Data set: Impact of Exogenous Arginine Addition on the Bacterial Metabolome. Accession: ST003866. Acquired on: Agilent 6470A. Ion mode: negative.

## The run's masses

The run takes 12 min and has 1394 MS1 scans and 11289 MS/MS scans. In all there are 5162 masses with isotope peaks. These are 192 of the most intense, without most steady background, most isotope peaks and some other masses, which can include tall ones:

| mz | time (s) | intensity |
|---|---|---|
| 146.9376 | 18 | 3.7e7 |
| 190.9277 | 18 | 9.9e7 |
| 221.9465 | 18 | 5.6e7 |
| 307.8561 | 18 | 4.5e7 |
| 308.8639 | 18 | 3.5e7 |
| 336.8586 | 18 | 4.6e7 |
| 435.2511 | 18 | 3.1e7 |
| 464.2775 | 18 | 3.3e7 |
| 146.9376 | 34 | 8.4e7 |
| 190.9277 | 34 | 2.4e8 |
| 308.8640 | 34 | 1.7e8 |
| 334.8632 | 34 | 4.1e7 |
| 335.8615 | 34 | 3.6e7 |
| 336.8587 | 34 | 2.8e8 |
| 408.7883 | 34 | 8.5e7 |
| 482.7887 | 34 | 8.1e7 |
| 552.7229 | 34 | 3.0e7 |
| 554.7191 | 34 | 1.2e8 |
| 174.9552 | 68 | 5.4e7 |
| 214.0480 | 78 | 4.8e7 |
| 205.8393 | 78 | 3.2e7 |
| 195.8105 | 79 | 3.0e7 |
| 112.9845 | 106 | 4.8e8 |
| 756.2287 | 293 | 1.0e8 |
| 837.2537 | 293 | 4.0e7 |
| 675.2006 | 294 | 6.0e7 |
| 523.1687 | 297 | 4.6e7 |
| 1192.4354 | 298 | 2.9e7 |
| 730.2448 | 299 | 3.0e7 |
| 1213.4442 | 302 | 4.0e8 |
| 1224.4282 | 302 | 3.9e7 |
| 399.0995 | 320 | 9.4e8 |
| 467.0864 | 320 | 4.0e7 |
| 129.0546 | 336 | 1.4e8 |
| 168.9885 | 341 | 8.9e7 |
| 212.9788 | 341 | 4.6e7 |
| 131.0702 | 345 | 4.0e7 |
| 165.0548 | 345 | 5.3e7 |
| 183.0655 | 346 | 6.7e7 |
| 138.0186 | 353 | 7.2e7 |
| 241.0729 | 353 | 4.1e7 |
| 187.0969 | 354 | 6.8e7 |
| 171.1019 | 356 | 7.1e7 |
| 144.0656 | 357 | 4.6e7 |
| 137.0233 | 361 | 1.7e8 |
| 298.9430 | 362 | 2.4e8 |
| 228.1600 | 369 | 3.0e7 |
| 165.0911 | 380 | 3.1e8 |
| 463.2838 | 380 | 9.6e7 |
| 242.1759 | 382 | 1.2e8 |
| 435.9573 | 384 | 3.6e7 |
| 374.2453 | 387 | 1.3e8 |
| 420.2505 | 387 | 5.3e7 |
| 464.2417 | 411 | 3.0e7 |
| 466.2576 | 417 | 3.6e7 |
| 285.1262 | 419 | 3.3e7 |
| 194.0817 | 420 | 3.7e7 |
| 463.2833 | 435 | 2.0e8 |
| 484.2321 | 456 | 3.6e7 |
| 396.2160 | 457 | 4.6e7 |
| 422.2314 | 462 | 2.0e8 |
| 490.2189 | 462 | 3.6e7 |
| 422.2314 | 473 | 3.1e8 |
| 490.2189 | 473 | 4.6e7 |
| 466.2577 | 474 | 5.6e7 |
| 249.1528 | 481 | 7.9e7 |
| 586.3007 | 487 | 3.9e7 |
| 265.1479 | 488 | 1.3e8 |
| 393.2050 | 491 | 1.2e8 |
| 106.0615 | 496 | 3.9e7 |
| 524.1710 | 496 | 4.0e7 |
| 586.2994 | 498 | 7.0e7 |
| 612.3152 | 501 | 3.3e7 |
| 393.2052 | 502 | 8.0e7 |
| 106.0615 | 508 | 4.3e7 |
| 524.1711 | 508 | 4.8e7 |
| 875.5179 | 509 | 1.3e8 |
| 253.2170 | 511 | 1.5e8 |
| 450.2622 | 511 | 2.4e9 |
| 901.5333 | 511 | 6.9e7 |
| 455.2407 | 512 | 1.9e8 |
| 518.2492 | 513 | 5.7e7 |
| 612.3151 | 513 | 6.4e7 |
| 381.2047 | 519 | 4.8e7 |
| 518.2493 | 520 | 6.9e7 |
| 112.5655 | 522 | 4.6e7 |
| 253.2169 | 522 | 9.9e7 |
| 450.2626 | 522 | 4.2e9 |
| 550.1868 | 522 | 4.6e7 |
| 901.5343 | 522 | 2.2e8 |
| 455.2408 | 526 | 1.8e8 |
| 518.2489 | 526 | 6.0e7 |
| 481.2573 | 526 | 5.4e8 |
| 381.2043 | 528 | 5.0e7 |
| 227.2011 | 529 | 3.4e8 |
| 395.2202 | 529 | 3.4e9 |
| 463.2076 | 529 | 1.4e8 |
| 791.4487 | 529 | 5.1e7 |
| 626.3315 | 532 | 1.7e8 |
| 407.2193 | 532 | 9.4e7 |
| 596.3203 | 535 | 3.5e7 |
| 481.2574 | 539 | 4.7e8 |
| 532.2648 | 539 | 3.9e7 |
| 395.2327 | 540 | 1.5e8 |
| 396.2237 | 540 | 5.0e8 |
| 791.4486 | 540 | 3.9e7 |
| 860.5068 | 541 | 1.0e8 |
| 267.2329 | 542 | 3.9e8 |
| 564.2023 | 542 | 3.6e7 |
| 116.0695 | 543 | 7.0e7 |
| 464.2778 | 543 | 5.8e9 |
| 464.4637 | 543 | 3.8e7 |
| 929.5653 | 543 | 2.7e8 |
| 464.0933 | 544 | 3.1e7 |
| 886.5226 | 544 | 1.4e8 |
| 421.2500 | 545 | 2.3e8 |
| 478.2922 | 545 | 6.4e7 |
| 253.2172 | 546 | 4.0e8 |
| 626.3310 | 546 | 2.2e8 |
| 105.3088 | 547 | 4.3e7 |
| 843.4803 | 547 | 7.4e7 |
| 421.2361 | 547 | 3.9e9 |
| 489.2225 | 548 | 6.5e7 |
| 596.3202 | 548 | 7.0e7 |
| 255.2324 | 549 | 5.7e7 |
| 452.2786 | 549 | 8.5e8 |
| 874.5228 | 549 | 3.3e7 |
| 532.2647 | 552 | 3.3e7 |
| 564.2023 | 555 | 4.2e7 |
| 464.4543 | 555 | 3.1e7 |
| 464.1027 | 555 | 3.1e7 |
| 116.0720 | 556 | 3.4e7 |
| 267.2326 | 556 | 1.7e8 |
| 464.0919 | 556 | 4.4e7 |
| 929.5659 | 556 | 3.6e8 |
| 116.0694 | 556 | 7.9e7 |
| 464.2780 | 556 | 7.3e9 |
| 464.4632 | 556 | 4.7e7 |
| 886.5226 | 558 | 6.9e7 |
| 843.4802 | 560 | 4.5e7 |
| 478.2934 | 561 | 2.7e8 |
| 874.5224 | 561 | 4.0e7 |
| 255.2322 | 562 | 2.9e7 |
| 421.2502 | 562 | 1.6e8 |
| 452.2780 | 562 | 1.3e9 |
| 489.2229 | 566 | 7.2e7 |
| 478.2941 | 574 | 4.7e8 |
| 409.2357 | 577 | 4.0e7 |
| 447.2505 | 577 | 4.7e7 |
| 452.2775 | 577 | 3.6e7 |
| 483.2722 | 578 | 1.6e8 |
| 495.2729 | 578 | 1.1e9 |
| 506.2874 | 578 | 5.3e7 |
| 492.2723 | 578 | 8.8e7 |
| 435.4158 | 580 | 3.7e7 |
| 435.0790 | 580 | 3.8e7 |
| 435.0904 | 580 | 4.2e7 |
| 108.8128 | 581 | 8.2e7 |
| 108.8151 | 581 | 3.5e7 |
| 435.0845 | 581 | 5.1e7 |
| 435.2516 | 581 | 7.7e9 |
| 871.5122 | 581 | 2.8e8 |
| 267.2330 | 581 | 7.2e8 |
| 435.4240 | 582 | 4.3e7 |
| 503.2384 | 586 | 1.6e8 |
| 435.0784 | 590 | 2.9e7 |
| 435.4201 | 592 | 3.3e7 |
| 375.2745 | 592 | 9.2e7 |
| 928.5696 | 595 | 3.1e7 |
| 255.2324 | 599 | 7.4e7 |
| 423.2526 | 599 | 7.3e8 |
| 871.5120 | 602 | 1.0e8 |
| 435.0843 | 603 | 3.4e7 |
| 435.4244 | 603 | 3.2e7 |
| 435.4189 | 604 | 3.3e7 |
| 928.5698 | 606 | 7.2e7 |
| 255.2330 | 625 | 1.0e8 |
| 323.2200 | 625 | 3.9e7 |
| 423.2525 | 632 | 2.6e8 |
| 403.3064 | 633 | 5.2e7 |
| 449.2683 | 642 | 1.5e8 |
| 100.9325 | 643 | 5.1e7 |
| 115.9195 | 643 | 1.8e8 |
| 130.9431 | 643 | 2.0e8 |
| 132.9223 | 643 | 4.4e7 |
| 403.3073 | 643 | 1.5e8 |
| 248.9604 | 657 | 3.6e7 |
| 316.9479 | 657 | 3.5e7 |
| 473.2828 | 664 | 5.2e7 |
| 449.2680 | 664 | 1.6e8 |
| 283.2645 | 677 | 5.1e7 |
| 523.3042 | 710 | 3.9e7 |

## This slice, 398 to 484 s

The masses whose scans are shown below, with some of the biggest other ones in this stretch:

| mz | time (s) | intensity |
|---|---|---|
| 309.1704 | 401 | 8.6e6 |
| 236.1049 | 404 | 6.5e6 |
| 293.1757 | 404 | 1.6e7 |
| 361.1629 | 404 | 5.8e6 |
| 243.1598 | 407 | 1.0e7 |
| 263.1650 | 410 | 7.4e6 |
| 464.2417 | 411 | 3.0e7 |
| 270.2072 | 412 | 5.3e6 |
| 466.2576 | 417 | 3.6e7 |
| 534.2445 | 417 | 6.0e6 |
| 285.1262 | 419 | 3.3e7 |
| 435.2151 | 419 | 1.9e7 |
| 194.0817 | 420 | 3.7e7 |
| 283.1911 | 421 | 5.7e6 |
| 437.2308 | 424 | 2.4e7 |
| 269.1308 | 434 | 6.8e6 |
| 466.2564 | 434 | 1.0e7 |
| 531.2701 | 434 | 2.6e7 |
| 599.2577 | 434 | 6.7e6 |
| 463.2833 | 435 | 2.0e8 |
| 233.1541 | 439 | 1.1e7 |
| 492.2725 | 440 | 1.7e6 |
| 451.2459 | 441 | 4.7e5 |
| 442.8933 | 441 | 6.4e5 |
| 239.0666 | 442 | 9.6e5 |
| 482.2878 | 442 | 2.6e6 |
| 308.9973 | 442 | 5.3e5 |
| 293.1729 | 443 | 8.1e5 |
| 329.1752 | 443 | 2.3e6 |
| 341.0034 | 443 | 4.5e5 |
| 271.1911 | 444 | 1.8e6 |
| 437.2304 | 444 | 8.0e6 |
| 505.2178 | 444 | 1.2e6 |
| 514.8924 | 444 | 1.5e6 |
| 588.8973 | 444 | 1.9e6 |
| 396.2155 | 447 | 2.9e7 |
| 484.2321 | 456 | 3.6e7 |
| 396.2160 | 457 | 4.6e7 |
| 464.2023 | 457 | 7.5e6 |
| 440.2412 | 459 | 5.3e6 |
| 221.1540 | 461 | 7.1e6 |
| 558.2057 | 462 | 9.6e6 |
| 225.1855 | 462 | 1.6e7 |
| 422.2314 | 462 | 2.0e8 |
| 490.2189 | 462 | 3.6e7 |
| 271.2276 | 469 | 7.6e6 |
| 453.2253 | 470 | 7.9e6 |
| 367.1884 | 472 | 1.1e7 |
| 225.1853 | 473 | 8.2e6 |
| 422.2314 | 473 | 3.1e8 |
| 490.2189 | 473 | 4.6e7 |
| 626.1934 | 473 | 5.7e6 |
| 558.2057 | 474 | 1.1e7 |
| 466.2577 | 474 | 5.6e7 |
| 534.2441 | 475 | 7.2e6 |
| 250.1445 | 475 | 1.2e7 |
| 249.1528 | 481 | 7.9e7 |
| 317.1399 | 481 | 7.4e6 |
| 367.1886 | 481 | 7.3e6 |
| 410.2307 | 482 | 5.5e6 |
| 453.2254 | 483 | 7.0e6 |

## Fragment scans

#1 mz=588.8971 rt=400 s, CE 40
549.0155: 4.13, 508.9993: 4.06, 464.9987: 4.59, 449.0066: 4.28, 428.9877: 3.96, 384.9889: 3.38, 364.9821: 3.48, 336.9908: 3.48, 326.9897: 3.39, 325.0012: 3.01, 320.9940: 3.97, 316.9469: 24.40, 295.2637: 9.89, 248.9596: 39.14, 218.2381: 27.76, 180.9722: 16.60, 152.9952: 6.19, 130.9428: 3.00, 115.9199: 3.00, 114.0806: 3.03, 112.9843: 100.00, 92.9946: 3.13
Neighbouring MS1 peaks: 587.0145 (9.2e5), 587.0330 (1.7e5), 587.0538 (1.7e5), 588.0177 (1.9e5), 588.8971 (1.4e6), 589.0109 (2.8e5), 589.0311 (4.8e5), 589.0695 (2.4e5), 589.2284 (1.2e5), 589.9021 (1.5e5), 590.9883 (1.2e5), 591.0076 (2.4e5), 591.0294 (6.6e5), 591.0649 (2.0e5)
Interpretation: Likely inorganic or metal-containing ion.

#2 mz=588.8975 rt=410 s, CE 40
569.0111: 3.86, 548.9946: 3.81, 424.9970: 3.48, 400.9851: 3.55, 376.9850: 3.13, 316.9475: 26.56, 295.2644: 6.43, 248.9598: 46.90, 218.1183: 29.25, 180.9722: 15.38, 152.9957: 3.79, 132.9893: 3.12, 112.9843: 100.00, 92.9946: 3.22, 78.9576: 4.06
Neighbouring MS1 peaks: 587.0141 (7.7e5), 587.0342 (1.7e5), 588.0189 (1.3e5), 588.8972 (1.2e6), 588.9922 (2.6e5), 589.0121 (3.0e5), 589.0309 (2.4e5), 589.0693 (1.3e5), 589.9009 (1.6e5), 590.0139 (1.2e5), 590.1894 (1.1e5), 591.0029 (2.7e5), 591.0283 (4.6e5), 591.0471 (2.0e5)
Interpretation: Likely inorganic or metal-containing ion.

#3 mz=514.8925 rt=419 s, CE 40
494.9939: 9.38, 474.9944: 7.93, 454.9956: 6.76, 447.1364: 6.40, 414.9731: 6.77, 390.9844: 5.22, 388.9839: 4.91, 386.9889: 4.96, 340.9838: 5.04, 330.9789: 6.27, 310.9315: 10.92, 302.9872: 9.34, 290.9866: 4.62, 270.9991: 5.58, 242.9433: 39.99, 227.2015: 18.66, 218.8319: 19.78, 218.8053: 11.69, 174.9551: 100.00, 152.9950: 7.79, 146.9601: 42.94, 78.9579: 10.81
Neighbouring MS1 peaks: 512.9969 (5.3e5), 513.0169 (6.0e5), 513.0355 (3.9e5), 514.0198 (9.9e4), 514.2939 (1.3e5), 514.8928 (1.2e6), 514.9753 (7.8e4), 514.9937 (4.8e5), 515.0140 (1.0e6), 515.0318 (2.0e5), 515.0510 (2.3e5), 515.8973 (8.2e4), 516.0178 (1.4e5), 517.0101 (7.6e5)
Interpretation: Likely inorganic or metal-containing ion. The spectrum may be mixed.

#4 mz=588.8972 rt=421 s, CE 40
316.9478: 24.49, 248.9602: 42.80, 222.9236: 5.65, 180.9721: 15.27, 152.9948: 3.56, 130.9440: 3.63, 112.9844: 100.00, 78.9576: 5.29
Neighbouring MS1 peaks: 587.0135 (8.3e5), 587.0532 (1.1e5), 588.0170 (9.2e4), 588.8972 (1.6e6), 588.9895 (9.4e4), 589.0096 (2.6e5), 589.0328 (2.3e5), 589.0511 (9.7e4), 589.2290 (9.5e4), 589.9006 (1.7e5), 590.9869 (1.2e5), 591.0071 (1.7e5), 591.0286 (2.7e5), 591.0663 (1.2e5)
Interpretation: Likely inorganic or metal-containing ion.

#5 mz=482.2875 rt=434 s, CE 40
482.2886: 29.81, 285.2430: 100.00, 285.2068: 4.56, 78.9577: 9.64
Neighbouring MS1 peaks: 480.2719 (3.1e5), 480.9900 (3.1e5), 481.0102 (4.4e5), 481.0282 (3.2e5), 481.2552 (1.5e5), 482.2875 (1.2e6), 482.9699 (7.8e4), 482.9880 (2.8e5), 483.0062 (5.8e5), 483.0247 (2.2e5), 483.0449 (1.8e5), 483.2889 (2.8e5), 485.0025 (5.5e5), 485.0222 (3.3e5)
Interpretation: Tentatively the lipid LPE 17:0;O (C22H46NO8P, [M-H]-). This scan alone may not settle the call. The spectrum may be mixed.
Annotated peaks: 482.2886 C22H45NO8P- precursor; 285.2430 C17H33O3-; 285.2068 C16H29O4-; 78.9577 O3P-

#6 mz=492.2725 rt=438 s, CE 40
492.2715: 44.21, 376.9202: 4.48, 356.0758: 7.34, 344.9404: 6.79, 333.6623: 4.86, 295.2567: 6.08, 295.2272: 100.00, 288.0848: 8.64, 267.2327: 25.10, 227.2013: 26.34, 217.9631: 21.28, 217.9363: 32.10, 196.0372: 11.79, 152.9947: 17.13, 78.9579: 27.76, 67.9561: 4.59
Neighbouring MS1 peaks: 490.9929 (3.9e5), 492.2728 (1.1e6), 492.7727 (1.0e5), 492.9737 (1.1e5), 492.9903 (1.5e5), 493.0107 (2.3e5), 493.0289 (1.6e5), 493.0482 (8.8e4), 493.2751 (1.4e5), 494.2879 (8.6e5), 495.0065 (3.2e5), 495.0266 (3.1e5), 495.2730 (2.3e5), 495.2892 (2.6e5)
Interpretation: [M-H]- of PE 18:1, C23H44NO8P.
Annotated peaks: 492.2715 C23H43NO8P- precursor; 295.2272 C18H31O3-; 288.0848 C8H19NO8P-; 267.2327 C17H31O2-; 227.2013 C14H27O2-; 196.0372 C5H11NO5P-; 152.9947 C3H6O5P-; 78.9579 O3P-

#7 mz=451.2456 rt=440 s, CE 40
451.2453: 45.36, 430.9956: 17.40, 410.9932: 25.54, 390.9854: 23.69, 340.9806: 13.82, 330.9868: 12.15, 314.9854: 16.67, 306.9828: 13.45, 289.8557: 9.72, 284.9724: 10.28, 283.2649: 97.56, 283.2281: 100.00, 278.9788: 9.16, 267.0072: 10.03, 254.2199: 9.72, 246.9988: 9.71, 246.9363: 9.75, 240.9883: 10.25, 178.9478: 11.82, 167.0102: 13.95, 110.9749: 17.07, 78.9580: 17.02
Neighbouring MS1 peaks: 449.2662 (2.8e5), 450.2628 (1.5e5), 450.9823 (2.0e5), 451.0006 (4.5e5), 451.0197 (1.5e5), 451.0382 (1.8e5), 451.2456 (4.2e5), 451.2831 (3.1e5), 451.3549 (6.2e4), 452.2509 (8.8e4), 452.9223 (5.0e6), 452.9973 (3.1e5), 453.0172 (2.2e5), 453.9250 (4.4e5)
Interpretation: Likely formula C21H41O8P ([M-H]-, ion C21H40O8P-). The spectrum may be mixed.

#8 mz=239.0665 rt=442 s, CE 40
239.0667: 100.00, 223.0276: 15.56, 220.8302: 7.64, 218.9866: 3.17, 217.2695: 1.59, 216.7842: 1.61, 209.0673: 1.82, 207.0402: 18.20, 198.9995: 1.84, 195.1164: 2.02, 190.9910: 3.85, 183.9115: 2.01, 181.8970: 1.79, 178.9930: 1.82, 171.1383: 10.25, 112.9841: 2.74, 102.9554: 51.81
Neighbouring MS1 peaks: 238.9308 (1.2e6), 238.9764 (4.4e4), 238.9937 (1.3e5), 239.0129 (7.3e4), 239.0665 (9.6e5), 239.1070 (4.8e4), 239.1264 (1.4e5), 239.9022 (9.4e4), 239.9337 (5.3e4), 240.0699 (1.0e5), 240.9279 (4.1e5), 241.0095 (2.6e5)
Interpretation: Ion formula probably C10H11N2O5-. The spectrum may be mixed.

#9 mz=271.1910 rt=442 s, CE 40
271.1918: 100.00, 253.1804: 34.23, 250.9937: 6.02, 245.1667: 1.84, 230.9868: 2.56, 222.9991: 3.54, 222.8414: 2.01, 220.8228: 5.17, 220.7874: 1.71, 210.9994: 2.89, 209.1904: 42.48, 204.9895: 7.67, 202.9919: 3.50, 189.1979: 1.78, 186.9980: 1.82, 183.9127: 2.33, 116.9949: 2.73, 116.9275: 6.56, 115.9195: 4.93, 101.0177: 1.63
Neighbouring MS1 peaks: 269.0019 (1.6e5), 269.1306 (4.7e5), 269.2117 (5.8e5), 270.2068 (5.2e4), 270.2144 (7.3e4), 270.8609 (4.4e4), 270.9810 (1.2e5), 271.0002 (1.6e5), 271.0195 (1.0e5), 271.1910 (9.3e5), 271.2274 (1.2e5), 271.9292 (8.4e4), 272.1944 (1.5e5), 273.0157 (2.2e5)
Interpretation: Tentatively the lipid FA 15:1;O2 (C15H28O4, [M-H]-).
Annotated peaks: 271.1918 C15H27O4- precursor; 253.1804 C15H25O3- (H2O lost); 209.1904 C14H25O- (CH2O3 lost)

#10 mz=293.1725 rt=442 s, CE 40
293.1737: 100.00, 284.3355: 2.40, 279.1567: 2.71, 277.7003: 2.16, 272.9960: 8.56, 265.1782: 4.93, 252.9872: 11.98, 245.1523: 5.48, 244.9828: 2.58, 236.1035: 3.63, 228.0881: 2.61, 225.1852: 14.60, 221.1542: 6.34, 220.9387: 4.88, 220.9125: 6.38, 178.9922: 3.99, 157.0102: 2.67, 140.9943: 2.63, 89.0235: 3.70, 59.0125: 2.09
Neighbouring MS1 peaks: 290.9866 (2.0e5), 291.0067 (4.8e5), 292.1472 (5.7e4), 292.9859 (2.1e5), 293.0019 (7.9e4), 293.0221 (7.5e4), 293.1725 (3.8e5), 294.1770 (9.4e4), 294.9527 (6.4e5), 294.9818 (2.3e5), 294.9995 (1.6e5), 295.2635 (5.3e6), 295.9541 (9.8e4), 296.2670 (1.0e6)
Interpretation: Elutes with scan 9, and together they fit one molecule, C15H28O4, as [M-H]- there and [M+Na-2H]- here. So this ion is probably C15H26NaO4-.

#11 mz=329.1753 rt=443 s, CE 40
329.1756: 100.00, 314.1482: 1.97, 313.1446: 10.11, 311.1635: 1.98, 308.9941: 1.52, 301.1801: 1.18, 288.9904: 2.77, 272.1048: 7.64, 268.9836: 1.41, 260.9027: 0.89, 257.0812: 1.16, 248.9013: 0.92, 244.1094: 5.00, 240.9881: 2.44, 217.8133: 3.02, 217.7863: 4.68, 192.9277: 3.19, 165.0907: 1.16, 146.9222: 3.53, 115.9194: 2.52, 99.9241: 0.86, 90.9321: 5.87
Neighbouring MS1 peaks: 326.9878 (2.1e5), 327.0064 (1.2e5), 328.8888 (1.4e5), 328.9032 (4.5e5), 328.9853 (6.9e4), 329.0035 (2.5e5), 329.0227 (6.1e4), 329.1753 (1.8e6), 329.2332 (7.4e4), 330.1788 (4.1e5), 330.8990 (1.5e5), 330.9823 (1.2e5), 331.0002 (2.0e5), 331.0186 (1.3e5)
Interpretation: Likely formula C20H26O4 ([M-H]-, ion C20H25O4-).

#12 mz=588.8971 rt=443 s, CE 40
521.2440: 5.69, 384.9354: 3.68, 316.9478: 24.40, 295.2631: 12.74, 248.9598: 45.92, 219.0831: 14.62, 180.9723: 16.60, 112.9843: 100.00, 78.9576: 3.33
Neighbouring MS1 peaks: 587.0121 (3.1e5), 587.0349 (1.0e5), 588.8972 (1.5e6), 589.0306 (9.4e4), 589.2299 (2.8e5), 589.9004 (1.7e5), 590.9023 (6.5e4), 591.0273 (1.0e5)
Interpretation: Likely inorganic or metal-containing ion.

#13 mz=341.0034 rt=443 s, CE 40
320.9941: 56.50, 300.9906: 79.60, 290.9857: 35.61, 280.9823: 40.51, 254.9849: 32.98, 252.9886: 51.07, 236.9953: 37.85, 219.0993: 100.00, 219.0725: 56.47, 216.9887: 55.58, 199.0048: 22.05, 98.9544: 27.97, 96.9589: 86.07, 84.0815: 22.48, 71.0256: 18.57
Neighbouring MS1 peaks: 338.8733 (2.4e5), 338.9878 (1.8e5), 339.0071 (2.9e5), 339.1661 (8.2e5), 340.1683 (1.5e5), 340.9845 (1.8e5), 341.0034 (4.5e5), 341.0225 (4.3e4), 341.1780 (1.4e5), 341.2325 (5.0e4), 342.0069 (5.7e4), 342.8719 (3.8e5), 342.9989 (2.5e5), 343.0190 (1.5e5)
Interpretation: Mass differences fit C2H4O2 to 280.9823. No confident formula. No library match.

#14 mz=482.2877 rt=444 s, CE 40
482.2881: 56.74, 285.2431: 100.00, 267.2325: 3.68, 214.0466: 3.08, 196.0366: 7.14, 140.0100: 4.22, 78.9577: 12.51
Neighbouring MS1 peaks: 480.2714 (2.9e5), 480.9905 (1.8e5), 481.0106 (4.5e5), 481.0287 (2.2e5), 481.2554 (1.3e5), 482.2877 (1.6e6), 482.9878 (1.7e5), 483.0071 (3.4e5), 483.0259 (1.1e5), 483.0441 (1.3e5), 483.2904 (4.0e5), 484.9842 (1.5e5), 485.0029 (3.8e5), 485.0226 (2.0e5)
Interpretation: Tentatively the lipid LPE 17:0;O (C22H46NO8P, [M-H]-).
Annotated peaks: 482.2881 C22H45NO8P- precursor; 285.2431 C17H33O3-; 196.0366 C5H11NO5P-; 140.0100 C2H7NO4P-; 78.9577 O3P-

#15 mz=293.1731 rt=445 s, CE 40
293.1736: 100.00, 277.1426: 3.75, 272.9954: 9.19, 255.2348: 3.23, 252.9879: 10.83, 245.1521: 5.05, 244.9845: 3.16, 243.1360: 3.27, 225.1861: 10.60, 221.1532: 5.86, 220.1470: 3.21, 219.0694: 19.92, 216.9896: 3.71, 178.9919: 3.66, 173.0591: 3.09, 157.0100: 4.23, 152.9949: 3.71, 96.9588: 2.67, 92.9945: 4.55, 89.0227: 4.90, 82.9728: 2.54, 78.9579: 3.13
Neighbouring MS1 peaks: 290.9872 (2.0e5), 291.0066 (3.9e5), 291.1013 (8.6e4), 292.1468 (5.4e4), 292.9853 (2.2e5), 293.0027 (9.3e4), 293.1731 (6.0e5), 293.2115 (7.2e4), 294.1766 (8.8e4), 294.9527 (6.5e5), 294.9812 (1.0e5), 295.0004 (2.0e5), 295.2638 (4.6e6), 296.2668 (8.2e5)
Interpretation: Elutes with scan 9, and together they fit one molecule, C15H28O4, as [M-H]- there and [M+Na-2H]- here. Going by this scan only: Ion formula probably C17H25O4-. This scan alone may not settle the call.

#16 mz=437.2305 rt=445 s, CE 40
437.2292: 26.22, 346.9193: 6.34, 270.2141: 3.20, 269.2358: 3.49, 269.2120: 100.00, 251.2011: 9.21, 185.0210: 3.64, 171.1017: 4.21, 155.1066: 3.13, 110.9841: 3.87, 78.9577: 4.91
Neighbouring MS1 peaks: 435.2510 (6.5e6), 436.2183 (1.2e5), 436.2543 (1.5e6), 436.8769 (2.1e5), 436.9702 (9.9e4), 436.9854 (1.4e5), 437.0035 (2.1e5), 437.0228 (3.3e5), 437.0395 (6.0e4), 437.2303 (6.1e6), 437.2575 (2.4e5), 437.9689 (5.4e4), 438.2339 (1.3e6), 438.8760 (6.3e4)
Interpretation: Ion formula probably C20H38O8P-.
Annotated peaks: 437.2292 C20H38O8P- precursor; 269.2120 C16H29O3-; 251.2011 C16H27O2-; 171.1017 C9H15O3-; 78.9577 O3P-

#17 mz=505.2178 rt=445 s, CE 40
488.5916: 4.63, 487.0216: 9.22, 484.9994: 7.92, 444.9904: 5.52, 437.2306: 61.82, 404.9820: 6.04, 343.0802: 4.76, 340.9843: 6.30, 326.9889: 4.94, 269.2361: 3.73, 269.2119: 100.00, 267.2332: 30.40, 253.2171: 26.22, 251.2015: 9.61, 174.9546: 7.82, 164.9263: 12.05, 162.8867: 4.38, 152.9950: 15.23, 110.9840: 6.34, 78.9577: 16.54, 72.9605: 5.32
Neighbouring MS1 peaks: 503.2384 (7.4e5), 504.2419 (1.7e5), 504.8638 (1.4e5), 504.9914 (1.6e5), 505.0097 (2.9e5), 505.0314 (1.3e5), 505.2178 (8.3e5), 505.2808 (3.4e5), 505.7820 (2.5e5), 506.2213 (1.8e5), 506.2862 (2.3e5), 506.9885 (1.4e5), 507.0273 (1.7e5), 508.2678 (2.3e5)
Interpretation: Ion formula probably C21H39NaO10P-. Another ion of the same compound would help confirm this. The spectrum may be mixed.
Annotated peaks: 437.2306 C20H38O8P- (CHNaO2 lost); 343.0802 C11H20O10P-; 269.2119 C16H29O3-; 267.2332 C17H31O2-; 253.2171 C16H29O2-; 251.2015 C16H27O2-; 78.9577 O3P-

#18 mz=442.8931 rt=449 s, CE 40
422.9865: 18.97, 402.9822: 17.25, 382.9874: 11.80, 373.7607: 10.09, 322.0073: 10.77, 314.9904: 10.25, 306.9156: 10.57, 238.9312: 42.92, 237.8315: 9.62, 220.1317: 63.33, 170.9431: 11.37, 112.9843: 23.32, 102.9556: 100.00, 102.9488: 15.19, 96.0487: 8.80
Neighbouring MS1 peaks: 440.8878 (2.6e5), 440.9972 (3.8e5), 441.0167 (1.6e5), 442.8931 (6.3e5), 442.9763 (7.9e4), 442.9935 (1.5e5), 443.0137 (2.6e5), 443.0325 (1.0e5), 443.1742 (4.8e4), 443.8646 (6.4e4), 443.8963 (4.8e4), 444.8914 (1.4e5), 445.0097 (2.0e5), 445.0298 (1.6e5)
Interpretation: Likely inorganic or metal-containing ion. The spectrum may be mixed.

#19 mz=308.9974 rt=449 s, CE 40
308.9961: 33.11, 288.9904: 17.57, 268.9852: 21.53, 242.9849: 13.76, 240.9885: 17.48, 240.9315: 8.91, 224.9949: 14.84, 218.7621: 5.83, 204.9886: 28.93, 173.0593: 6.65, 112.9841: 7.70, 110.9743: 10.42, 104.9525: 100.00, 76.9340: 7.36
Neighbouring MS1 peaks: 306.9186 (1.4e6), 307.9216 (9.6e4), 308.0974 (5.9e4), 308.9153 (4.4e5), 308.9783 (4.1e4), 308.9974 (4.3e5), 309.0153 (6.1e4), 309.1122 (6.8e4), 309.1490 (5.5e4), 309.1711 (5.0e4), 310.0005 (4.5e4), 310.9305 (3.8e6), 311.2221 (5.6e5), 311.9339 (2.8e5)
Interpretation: Ion formula probably C12H3F6O3-. Some main peaks are unassigned, so the spectrum may be mixed. The spectrum may be mixed.

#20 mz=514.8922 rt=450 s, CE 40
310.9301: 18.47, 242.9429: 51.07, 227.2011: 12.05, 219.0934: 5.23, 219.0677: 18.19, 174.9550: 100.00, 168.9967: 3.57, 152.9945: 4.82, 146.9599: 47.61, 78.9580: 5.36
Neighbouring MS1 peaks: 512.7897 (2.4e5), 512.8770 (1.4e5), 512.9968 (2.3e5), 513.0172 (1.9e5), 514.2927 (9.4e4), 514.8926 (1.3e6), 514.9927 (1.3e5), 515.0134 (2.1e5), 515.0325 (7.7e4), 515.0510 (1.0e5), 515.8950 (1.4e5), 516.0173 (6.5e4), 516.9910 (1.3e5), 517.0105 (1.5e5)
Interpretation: Likely inorganic or metal-containing ion. This scan alone may not settle the call.

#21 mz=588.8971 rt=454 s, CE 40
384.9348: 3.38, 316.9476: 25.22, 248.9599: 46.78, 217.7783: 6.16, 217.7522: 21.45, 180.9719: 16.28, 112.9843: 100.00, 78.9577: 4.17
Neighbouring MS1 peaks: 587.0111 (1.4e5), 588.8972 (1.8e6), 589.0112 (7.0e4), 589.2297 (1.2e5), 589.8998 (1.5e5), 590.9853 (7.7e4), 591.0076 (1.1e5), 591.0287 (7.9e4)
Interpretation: Likely inorganic or metal-containing ion.

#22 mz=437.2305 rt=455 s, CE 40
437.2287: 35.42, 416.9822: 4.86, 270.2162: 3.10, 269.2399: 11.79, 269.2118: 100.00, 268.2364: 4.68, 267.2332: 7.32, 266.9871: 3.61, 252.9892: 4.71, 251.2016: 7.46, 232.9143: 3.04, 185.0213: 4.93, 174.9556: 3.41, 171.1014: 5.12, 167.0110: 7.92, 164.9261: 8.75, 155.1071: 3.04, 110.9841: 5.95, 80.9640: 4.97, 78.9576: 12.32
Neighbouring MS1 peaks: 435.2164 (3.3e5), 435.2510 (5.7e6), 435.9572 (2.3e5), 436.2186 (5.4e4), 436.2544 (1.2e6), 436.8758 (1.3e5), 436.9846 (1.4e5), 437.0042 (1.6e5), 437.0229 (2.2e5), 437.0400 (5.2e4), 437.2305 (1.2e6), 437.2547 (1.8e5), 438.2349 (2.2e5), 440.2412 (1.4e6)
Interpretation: Ion formula probably C20H38O8P-.
Annotated peaks: 437.2287 C20H38O8P- precursor; 269.2118 C16H29O3-; 267.2332 C17H31O2-; 251.2016 C16H27O2-; 185.0213 C4H10O6P-; 171.1014 C9H15O3-; 167.0110 C4H8O5P-; 110.9841 CH4O4P-; 78.9576 O3P-

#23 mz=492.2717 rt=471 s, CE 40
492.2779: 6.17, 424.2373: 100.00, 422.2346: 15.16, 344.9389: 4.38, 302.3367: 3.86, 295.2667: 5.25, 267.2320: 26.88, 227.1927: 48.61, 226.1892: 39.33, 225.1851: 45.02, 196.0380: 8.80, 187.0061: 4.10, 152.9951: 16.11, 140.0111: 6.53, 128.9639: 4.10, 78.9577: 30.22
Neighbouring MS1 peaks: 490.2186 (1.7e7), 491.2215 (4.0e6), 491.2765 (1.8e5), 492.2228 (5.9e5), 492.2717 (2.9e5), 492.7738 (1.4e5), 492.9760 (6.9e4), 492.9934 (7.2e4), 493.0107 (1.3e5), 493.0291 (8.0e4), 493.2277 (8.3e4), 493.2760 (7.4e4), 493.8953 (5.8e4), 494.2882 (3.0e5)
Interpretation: Ion formula probably C23H43NO8P-. The spectrum may be mixed.
Annotated peaks: 267.2320 C17H31O2-; 225.1851 C14H25O2-; 152.9951 C3H6O5P-; 140.0111 C2H7NO4P-; 78.9577 O3P-

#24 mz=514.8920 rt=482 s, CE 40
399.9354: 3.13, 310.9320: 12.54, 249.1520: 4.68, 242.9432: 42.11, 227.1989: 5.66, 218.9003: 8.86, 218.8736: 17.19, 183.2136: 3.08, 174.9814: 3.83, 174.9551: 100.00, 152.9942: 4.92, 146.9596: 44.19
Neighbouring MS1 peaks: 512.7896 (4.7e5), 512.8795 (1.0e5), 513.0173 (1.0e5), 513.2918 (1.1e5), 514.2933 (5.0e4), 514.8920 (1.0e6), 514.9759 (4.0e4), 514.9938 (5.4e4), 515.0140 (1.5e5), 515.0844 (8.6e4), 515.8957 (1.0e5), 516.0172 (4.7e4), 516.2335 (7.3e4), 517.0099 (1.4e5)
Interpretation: Likely inorganic or metal-containing ion.

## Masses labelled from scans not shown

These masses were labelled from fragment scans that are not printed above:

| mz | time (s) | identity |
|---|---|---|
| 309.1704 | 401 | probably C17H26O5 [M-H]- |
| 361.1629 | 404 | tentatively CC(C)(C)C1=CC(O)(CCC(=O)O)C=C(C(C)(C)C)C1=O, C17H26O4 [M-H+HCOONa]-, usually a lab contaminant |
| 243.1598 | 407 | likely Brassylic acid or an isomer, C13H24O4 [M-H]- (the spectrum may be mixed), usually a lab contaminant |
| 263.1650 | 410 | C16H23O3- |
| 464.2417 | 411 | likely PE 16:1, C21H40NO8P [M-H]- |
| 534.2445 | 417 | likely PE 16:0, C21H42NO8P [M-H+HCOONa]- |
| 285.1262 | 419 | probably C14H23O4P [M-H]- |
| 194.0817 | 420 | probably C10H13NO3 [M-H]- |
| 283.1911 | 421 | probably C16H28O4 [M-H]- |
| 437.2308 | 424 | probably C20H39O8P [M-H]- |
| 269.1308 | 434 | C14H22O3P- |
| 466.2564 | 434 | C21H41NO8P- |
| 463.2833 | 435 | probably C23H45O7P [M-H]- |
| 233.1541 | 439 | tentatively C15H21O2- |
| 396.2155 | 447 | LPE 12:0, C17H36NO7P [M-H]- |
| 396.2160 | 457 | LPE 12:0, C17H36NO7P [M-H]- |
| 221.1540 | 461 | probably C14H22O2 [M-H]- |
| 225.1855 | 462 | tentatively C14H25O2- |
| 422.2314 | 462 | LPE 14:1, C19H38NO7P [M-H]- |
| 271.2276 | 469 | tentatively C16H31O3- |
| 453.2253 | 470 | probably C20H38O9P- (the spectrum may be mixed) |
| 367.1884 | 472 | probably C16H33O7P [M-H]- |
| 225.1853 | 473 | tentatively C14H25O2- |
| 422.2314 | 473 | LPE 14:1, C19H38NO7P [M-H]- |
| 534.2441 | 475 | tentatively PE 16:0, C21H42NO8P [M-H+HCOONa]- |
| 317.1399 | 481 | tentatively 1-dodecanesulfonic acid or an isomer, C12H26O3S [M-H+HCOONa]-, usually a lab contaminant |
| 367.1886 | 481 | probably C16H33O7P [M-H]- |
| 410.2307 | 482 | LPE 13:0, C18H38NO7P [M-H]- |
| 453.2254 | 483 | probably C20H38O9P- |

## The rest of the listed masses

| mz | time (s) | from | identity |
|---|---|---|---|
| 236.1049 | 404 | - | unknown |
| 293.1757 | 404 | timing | probably [M-H]- of the molecule that gives 361.1629 (tentatively CC(C)(C)C1=CC(O)(CCC(=O)O)C=C(C(C)(C)C)C1=O), usually a lab contaminant |
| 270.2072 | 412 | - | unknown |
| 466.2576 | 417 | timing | probably [M-H]- of the molecule that gives 534.2445 (likely PE 16:0) |
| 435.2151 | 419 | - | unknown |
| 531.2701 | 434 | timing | probably [M-H+HCOONa]- of the molecule that gives 463.2833 (C23H45O7P) |
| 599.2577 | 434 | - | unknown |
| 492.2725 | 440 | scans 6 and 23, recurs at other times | PE 18:1, C23H44NO8P [M-H]- (perhaps background, or a peak's tail) |
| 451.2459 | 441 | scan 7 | probably C21H41O8P [M-H]- (the spectrum may be mixed) |
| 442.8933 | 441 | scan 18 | probably an inorganic or metal-containing ion |
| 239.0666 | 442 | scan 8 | tentatively C10H11N2O5- (the spectrum may be mixed) |
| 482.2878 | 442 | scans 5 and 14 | tentatively LPE 17:0;O, C22H46NO8P [M-H]- (the spectrum may be mixed) |
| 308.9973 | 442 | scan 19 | tentatively C12H3F6O3- (the spectrum may be mixed) |
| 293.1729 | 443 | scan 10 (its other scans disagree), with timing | probably [M+Na-2H]- of the molecule that gives 271.1911 (tentatively FA 15:1;O2) |
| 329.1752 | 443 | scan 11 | probably C20H26O4 [M-H]- |
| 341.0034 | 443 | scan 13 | unknown |
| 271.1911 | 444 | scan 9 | tentatively FA 15:1;O2, C15H28O4 [M-H]- |
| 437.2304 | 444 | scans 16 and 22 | tentatively C20H38O8P- |
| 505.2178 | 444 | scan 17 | tentatively C21H39NaO10P- (the spectrum may be mixed) |
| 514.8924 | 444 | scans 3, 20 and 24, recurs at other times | probably an inorganic or metal-containing ion (perhaps background, or a peak's tail) |
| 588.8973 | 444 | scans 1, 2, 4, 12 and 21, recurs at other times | probably an inorganic or metal-containing ion (perhaps background, or a peak's tail) |
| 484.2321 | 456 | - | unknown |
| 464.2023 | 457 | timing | probably [M-H+HCOONa]- of the molecule that gives 396.2160 (LPE 12:0) |
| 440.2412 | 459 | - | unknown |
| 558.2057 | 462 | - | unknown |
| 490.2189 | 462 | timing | probably [M-H+HCOONa]- of the molecule that gives 422.2314 (LPE 14:1) |
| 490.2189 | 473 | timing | probably [M-H+HCOONa]- of the molecule that gives 422.2314 (LPE 14:1) |
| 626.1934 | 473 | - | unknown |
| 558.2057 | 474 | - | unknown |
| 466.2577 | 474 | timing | probably [M-H]- of the molecule that gives 534.2441 (tentatively PE 16:0) |
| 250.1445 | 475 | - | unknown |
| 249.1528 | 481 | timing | probably [M-H]- of the molecule that gives 317.1399 (tentatively 1-dodecanesulfonic acid or an isomer), usually a lab contaminant |

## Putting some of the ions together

- At 404 s, 2 masses probably come from one molecule, tentatively CC(C)(C)C1=CC(O)(CCC(=O)O)C=C(C(C)(C)C)C1=O (C17H26O4), usually a lab contaminant: 361.1629 [M-H+HCOONa]- and 293.1757 [M-H]-.
- At 417 s, 2 masses probably come from one molecule, likely PE 16:0 (C21H42NO8P): 534.2445 [M-H+HCOONa]- and 466.2576 [M-H]-.
- At 435 s, 2 masses probably come from one molecule, C23H45O7P: 463.2833 [M-H]- and 531.2701 [M-H+HCOONa]-.
- At 444 s, 2 masses probably come from one molecule, tentatively FA 15:1;O2 (C15H28O4): 271.1911 [M-H]- and 293.1729 [M+Na-2H]-.
- At 457 s, 2 masses probably come from one molecule, LPE 12:0 (C17H36NO7P): 396.2160 [M-H]- and 464.2023 [M-H+HCOONa]-.
- At 462 s, 2 masses probably come from one molecule, LPE 14:1 (C19H38NO7P): 422.2314 [M-H]- and 490.2189 [M-H+HCOONa]-.
- At 473 s, 2 masses probably come from one molecule, LPE 14:1 (C19H38NO7P): 422.2314 [M-H]- and 490.2189 [M-H+HCOONa]-.
- At 475 s, 2 masses probably come from one molecule, tentatively PE 16:0 (C21H42NO8P): 534.2441 [M-H+HCOONa]- and 466.2577 [M-H]-.
- At 481 s, 2 masses probably come from one molecule, tentatively 1-dodecanesulfonic acid or an isomer (C12H26O3S), usually a lab contaminant: 317.1399 [M-H+HCOONa]- and 249.1528 [M-H]-.